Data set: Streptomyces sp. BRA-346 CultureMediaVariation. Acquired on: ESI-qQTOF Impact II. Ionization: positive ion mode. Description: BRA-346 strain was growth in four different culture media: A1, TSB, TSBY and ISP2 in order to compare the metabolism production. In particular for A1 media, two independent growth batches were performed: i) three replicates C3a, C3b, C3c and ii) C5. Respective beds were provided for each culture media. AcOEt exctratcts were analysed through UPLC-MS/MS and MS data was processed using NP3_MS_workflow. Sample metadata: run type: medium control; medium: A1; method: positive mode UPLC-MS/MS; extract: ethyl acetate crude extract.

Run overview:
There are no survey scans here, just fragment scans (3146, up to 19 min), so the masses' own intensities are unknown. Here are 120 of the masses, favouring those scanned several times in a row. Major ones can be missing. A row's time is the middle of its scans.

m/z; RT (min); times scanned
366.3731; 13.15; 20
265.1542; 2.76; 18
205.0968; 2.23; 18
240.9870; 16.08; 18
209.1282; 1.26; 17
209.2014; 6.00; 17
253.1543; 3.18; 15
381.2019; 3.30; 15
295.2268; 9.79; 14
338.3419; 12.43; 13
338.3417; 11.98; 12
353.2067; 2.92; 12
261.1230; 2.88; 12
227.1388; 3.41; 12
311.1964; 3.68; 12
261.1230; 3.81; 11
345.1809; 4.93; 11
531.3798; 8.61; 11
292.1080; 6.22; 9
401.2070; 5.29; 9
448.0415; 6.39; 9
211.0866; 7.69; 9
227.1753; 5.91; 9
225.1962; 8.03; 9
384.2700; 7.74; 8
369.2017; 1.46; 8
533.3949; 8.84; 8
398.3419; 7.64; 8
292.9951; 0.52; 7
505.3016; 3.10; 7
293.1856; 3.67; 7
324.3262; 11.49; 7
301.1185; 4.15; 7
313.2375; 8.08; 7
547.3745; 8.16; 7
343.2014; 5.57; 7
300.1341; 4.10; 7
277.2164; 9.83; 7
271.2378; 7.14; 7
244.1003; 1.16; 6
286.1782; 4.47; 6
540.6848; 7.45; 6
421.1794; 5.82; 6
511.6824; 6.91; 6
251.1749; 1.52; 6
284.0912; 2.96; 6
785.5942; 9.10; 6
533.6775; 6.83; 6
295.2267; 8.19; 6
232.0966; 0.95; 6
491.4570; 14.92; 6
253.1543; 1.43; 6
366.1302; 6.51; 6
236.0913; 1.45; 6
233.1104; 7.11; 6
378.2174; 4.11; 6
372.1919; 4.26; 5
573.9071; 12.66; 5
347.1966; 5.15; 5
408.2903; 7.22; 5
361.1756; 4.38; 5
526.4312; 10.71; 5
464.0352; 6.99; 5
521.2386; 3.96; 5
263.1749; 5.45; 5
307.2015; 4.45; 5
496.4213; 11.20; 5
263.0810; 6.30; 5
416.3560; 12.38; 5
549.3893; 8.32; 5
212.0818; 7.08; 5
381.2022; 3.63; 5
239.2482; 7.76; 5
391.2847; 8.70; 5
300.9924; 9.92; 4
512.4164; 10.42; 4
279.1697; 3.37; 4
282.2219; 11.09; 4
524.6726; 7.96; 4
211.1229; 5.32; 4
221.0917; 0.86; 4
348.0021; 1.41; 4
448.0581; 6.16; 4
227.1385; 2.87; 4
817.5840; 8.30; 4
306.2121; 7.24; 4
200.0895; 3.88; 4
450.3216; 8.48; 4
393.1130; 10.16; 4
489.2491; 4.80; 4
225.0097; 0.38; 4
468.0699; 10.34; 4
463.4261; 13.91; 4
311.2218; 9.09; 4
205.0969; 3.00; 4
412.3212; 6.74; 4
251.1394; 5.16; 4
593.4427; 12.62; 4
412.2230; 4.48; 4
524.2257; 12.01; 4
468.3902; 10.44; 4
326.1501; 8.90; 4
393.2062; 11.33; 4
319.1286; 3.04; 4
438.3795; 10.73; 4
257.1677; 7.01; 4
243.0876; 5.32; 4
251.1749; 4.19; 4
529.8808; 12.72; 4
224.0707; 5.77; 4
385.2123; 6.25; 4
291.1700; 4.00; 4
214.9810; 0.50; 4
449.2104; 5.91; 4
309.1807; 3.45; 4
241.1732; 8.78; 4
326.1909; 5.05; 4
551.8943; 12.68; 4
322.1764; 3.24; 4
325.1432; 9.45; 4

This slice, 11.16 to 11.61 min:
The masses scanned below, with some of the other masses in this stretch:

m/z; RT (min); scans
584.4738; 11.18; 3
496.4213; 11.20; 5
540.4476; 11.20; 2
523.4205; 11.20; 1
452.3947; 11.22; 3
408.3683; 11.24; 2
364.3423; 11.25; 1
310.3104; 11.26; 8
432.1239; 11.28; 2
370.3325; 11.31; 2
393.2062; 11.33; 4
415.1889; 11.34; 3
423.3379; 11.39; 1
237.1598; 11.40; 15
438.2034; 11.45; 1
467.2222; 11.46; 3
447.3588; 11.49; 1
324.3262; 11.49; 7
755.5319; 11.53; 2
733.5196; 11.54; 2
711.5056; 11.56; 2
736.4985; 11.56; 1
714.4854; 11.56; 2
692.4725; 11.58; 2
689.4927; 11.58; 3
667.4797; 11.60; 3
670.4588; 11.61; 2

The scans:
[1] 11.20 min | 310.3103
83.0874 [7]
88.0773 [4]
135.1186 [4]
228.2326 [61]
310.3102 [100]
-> Tentatively N-cyclohexyltetradecanamide, CCCCCCCCCCCCCC(=O)NC1CCCCC1 or a related isomer (C20H39NO, [M+H]+). (p = 0.52).
Peaks: m/z 228.2326 C14H30NO+ (loss of C6H10); m/z 310.3102 C20H40NO+ (precursor)

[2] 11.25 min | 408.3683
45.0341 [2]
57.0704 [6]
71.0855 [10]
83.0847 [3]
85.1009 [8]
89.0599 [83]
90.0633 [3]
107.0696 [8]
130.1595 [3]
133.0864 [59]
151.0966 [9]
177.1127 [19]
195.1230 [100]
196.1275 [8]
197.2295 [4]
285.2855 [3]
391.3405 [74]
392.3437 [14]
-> Tentatively 2-[2-[2-(2-tetradecoxyethoxy)ethoxy]ethoxy]ethanol, CCCCCCCCCCCCCCOCCOCCOCCOCCO or a related isomer (C22H46O5, [M+NH4]+). (p = 0.68). Class: Organooxygen compounds.
Peaks: m/z 57.0704 C4H9+; m/z 71.0855 C5H11+; m/z 85.1009 C6H13+; m/z 151.0966 C6H15O4+; m/z 195.1230 C8H19O5+

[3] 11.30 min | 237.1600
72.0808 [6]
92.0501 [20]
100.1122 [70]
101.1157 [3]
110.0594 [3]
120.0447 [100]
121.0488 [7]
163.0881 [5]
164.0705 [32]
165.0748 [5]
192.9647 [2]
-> Level 2: Procaine | C13H20N2O2 | [M+H]+ | CCN(CC)CCOC(=O)c1ccc(N)cc1. Belongs to Benzenoids / Benzene and substituted derivatives.
Peaks: m/z 72.0808 C4H10N+ from *N(CC)CC; m/z 92.0501 C6H6N+ (loss of C7H15NO2); m/z 100.1122 C6H14N+ (loss of C7H7NO2); m/z 120.0447 C7H6NO+ from *C(=O)c1ccc(N)cc1; m/z 164.0705 C9H10NO2+ from *CCOC(=O)c1ccc(N)cc1

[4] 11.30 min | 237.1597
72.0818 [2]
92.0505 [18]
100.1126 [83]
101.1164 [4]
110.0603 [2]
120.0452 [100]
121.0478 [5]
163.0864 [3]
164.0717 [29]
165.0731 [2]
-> Level 2: Procaine | C13H20N2O2 | [M+H]+ | CCN(CC)CCOC(=O)c1ccc(N)cc1. Class: Benzene and substituted derivatives.
Peaks: m/z 72.0818 C4H10N+ from *N(CC)CC; m/z 92.0505 C6H6N+ (loss of C7H15NO2); m/z 100.1126 C6H14N+ (loss of C7H7NO2); m/z 120.0452 C7H6NO+ from *C(=O)c1ccc(N)cc1; m/z 164.0717 C9H10NO2+ from *CCOC(=O)c1ccc(N)cc1

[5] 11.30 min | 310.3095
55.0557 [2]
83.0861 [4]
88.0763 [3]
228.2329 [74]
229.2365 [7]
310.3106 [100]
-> Ion C20H40NO+, likely [M+H]+ of C20H39NO; structure open. (p = 0.90).
Peaks: m/z 83.0861 C6H11+; m/z 88.0763 C4H10NO+; m/z 228.2329 C14H30NO+ (loss of C6H10); m/z 310.3106 C20H40NO+ (precursor)
Ranked candidates for C20H39NO [M+H]+: 0.33 N-cyclohexyltetradecanamide, CCCCCCCCCCCCCC(=O)NC1CCCCC1; 0.67 none of these

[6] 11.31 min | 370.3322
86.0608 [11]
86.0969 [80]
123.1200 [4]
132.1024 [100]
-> Composition C22H44NO3+; not identified further. (p = 1.00).
Peaks: m/z 86.0608 C4H8NO+; m/z 86.0969 C5H12N+; m/z 132.1024 C6H14NO2+

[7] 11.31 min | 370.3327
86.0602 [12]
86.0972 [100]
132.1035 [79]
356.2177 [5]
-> Composition C22H44NO3+; not identified further. (p = 0.95).
Peaks: m/z 86.0602 C4H8NO+; m/z 86.0972 C5H12N+

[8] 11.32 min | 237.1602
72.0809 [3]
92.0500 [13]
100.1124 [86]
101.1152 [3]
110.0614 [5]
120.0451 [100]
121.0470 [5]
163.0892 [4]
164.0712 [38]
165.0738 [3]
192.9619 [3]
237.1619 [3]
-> Level 2: Procaine | C13H20N2O2 | [M+H]+ | c1cc(C(=O)OCCN(CC)CC)ccc1N Isomers are not excluded. Compound class: Benzenoids > Benzene and substituted derivatives.
Peaks: m/z 72.0809 C4H10N+ from *N(CC)CC; m/z 92.0500 C6H6N+ (loss of C7H15NO2); m/z 100.1124 C6H14N+ (loss of C7H7NO2); m/z 120.0451 C7H6NO+ from *C(=O)c1ccc(N)cc1; m/z 164.0712 C9H10NO2+ from *CCOC(=O)c1ccc(N)cc1; m/z 237.1619 C13H21N2O2+ (precursor)

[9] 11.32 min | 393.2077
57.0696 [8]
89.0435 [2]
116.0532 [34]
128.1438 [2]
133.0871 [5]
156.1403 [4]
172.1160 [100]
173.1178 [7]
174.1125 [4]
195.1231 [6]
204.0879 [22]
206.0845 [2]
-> Ion C18H37N2OS3+, likely [M+H]+ of C18H36N2OS3; structure open. (p = 0.74).
Peaks: m/z 57.0696 C4H9+; m/z 116.0532 C5H10NS+; m/z 172.1160 C9H18NS+; m/z 204.0879 C9H18NS2+ (loss of C9H19NOS)
Ranked candidates for C18H36N2OS3 [M+H]+: 0.10 CCCCN(CCCC)C(=O)SSC(=S)N(CCCC)CCCC (in silico); 0.05 CCCCN(CCCC)C(=S)S(=O)C(=S)N(CCCC)CCCC (in silico); 0.85 none of these

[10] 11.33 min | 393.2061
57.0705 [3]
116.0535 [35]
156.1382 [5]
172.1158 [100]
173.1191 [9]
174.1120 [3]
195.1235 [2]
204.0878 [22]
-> Ion C18H37N2OS3+, likely [M+H]+ of C18H36N2OS3; structure open. (p = 0.75).
Peaks: m/z 116.0535 C5H10NS+; m/z 156.1382 C9H18NO+; m/z 172.1158 C9H18NS+; m/z 204.0878 C9H18NS2+ (loss of C9H19NOS)
Ranked candidates for C18H36N2OS3 [M+H]+: 0.10 CCCCN(CCCC)C(=O)SSC(=S)N(CCCC)CCCC (in silico); 0.05 CCCCN(CCCC)C(=S)S(=O)C(=S)N(CCCC)CCCC (in silico); 0.85 none of these

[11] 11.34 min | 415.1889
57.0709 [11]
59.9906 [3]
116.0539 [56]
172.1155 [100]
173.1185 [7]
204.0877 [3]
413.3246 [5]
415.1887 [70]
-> Appears at about the same time as scan 9, and together they fit one molecule, C18H36N2OS3, as [M+H]+ there and [M+Na]+ here. That would make the ion C18H36N2NaOS3+.
Peaks: m/z 57.0709 C4H9+; m/z 116.0539 C5H10NS+; m/z 172.1155 C9H18NS+; m/z 415.1887 C18H36N2NaOS3+ (precursor)

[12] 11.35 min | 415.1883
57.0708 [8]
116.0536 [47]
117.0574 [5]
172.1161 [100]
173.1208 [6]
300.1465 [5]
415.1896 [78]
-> Elutes with scan 9, and together they fit one molecule, C18H36N2OS3, as [M+H]+ there and [M+Na]+ here. So this ion is probably C18H36N2NaOS3+.
Peaks: m/z 57.0708 C4H9+; m/z 116.0536 C5H10NS+; m/z 172.1161 C9H18NS+; m/z 300.1465 C15H26NOS2+; m/z 415.1896 C18H36N2NaOS3+ (precursor)

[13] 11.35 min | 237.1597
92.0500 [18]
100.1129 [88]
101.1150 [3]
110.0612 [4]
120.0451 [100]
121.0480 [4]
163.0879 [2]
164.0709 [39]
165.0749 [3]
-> C13H20N2O2, seen as [M+H]+. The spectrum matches Procaine, CCN(CC)CCOC(=O)c1ccc(N)cc1 (MSI level 2). Belongs to Benzenoids > Benzene and substituted derivatives.
Peaks: m/z 92.0500 C6H6N+ (loss of C7H15NO2); m/z 100.1129 C6H14N+ (loss of C7H7NO2); m/z 120.0451 C7H6NO+ from *C(=O)c1ccc(N)cc1; m/z 164.0709 C9H10NO2+ from *CCOC(=O)c1ccc(N)cc1

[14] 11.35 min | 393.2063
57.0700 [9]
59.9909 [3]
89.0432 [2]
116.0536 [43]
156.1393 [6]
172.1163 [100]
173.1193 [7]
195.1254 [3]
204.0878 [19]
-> Ion C18H37N2OS3+, likely [M+H]+ of C18H36N2OS3; structure open. (p = 0.75).
Peaks: m/z 57.0700 C4H9+; m/z 116.0536 C5H10NS+; m/z 156.1393 C9H18NO+; m/z 172.1163 C9H18NS+; m/z 204.0878 C9H18NS2+ (loss of C9H19NOS)
Ranked candidates for C18H36N2OS3 [M+H]+: 0.10 CCCCN(CCCC)C(=O)SSC(=S)N(CCCC)CCCC (in silico); 0.05 CCCCN(CCCC)C(=S)S(=O)C(=S)N(CCCC)CCCC (in silico); 0.85 none of these

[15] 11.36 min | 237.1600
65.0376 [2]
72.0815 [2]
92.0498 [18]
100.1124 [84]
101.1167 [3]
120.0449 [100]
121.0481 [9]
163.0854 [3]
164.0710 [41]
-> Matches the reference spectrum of Procaine. Formula C13H20N2O2, ion [M+H]+, structure C(CN(CC)CC)OC(=O)c1ccc(N)cc1. Stereochemistry is not determined. Compound class: Benzene and substituted derivatives.
Peaks: m/z 72.0815 C4H10N+ from *N(CC)CC; m/z 92.0498 C6H6N+ (loss of C7H15NO2); m/z 100.1124 C6H14N+ (loss of C7H7NO2); m/z 120.0449 C7H6NO+ from *C(=O)c1ccc(N)cc1; m/z 164.0710 C9H10NO2+ from *CCOC(=O)c1ccc(N)cc1

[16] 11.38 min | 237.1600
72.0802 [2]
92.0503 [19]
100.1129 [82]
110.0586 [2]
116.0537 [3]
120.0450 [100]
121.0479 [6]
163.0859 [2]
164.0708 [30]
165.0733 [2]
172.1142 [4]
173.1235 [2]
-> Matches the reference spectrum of Procaine. Formula C13H20N2O2, ion [M+H]+, structure C(C)N(CC)CCOC(=O)c1ccc(N)cc1. A positional isomer or stereoisomer could give the same spectrum. Compound class: Benzenoids > Benzene and substituted derivatives.
Peaks: m/z 72.0802 C4H10N+ from *N(CC)CC; m/z 92.0503 C6H6N+ (loss of C7H15NO2); m/z 100.1129 C6H14N+ (loss of C7H7NO2); m/z 120.0450 C7H6NO+ from *C(=O)c1ccc(N)cc1; m/z 164.0708 C9H10NO2+ from *CCOC(=O)c1ccc(N)cc1

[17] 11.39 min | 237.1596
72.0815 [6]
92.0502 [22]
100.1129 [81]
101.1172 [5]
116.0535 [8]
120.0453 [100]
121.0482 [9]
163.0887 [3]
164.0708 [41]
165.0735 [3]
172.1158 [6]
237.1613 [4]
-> [M+H]+, C13H20N2O2, CCN(CC)CCOC(=O)c1ccc(N)cc1, Procaine [level 2] Isomers are not excluded. Belongs to Benzene and substituted derivatives.
Peaks: m/z 72.0815 C4H10N+ from *N(CC)CC; m/z 92.0502 C6H6N+ (loss of C7H15NO2); m/z 100.1129 C6H14N+ (loss of C7H7NO2); m/z 120.0453 C7H6NO+ from *C(=O)c1ccc(N)cc1; m/z 164.0708 C9H10NO2+ from *CCOC(=O)c1ccc(N)cc1; m/z 237.1613 C13H21N2O2+ (precursor)

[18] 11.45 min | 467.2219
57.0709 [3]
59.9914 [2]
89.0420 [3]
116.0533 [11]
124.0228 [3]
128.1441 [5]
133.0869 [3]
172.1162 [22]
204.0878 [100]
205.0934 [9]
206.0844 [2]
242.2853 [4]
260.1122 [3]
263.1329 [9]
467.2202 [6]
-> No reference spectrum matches. Ranked ion formulas (unconfirmed): C23H35N2O6S+ 0.14.

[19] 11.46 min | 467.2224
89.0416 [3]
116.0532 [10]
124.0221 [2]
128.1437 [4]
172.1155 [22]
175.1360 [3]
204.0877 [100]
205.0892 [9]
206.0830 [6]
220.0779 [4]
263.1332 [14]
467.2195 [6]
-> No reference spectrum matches. Formula: undetermined.

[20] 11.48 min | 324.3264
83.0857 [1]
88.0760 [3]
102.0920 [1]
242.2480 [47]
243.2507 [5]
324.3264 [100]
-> Ion C21H42NO+, likely [M+H]+ of C21H41NO; structure open. (p = 0.99).
Peaks: m/z 88.0760 C4H10NO+; m/z 242.2480 C15H32NO+ (loss of C6H10); m/z 324.3264 C21H42NO+ (precursor)
Ranked candidates for C21H41NO [M+H]+: 0.23 CCCCCCCCCCCCCCC(=O)NC1CCCCC1 (in silico); 0.77 none of these

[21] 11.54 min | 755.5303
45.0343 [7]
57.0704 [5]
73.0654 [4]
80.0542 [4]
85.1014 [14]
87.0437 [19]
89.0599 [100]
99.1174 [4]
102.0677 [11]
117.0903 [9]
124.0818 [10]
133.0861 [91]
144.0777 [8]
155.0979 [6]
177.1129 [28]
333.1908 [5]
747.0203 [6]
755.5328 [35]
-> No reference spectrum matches. Formula: undetermined. By mass alone: 89.0599 C4H9O2+, 87.0437 C4H7O2+, 85.1014 C6H13+, 45.0343 C2H5O+. Possible markers: 89.0599 (polyethylene glycol unit).

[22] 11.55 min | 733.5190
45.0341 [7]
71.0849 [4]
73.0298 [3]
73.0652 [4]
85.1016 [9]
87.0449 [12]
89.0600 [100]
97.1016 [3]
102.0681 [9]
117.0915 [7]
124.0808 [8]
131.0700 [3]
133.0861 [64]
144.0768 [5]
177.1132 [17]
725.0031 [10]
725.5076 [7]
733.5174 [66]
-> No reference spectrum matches. Formula: undetermined. By mass alone: 117.0915 C6H13O2+, 89.0600 C4H9O2+, 87.0449 C4H7O2+, 85.1016 C6H13+, 45.0341 C2H5O+. Possible markers: 89.0600 (polyethylene glycol unit).

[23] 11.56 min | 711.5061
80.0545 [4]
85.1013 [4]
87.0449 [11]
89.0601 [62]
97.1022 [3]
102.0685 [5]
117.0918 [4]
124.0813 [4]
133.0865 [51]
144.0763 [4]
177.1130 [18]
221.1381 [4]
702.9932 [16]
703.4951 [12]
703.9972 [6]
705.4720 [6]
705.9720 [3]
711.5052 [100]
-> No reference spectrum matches. Ranked ion formulas (unconfirmed): C40H71O10+ 0.22. By mass alone: 133.0865 C6H13O3+, 117.0918 C6H13O2+, 89.0601 C4H9O2+, 87.0449 C4H7O2+, 85.1013 C6H13+. Possible markers: 133.0865 (polyethylene glycol unit), 89.0601 (polyethylene glycol unit).

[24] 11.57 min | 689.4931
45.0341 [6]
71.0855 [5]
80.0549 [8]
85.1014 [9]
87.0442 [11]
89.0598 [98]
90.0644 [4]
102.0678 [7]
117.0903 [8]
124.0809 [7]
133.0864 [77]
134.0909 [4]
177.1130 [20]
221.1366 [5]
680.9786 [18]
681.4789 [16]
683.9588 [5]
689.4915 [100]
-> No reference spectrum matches. Formula: undetermined. By mass alone: 133.0864 C6H13O3+, 89.0598 C4H9O2+, 87.0442 C4H7O2+, 85.1014 C6H13+, 71.0855 C5H11+, 45.0341 C2H5O+. Possible markers: 133.0864 (polyethylene glycol unit), 89.0598 (polyethylene glycol unit).

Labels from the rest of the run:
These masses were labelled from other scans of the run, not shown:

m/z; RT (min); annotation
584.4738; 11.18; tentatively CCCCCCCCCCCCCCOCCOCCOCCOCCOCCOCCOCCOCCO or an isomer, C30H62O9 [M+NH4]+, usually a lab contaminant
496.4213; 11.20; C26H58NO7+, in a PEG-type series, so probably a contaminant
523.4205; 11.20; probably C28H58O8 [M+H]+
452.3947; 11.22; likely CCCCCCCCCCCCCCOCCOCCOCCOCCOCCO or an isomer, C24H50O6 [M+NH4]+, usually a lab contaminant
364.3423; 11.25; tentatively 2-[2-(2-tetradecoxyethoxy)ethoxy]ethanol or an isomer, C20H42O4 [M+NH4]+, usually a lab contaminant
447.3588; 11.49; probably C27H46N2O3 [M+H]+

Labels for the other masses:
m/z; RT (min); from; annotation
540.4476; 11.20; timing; probably [M+NH4]+ of the molecule that gives 523.4205 (C28H58O8)
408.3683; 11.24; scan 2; tentatively 2-[2-[2-(2-tetradecoxyethoxy)ethoxy]ethoxy]ethanol or an isomer, C22H46O5 [M+NH4]+, usually a lab contaminant
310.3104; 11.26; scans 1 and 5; tentatively N-cyclohexyltetradecanamide or an isomer, C20H39NO [M+H]+, usually a lab contaminant
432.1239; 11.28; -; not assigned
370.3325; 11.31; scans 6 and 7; C22H44NO3+
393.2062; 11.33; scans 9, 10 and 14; probably C18H36N2OS3 [M+H]+
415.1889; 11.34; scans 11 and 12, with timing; probably [M+Na]+ of the molecule that gives 393.2062 (C18H36N2OS3)
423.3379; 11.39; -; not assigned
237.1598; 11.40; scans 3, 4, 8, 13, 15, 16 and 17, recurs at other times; putatively Procaine, C13H20N2O2 [M+H]+ (perhaps background, or a peak's tail)
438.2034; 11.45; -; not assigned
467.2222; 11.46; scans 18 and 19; not assigned
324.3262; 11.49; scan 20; probably C21H41NO [M+H]+
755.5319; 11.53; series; likely an ethoxylated polymer, one of a series 44.026 Da apart in neutral mass
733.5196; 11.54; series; likely an ethoxylated polymer, one of a series 44.026 Da apart in neutral mass
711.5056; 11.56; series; likely an ethoxylated polymer, one of a series 44.026 Da apart in neutral mass
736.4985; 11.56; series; likely an ethoxylated polymer, one of a series 44.026 Da apart in neutral mass
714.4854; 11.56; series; likely an ethoxylated polymer, one of a series 44.026 Da apart in neutral mass
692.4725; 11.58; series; likely an ethoxylated polymer, one of a series 44.026 Da apart in neutral mass
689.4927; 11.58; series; likely an ethoxylated polymer, one of a series 44.026 Da apart in neutral mass
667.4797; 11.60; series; likely an ethoxylated polymer, one of a series 44.026 Da apart in neutral mass
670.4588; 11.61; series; likely an ethoxylated polymer, one of a series 44.026 Da apart in neutral mass

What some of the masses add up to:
- At 11.20 min, 2 masses probably come from one molecule, C28H58O8: 523.4205 [M+H]+ and 540.4476 [M+NH4]+.
- At 11.33 min, 2 masses probably come from one molecule, C18H36N2OS3: 393.2062 [M+H]+ and 415.1889 [M+Na]+.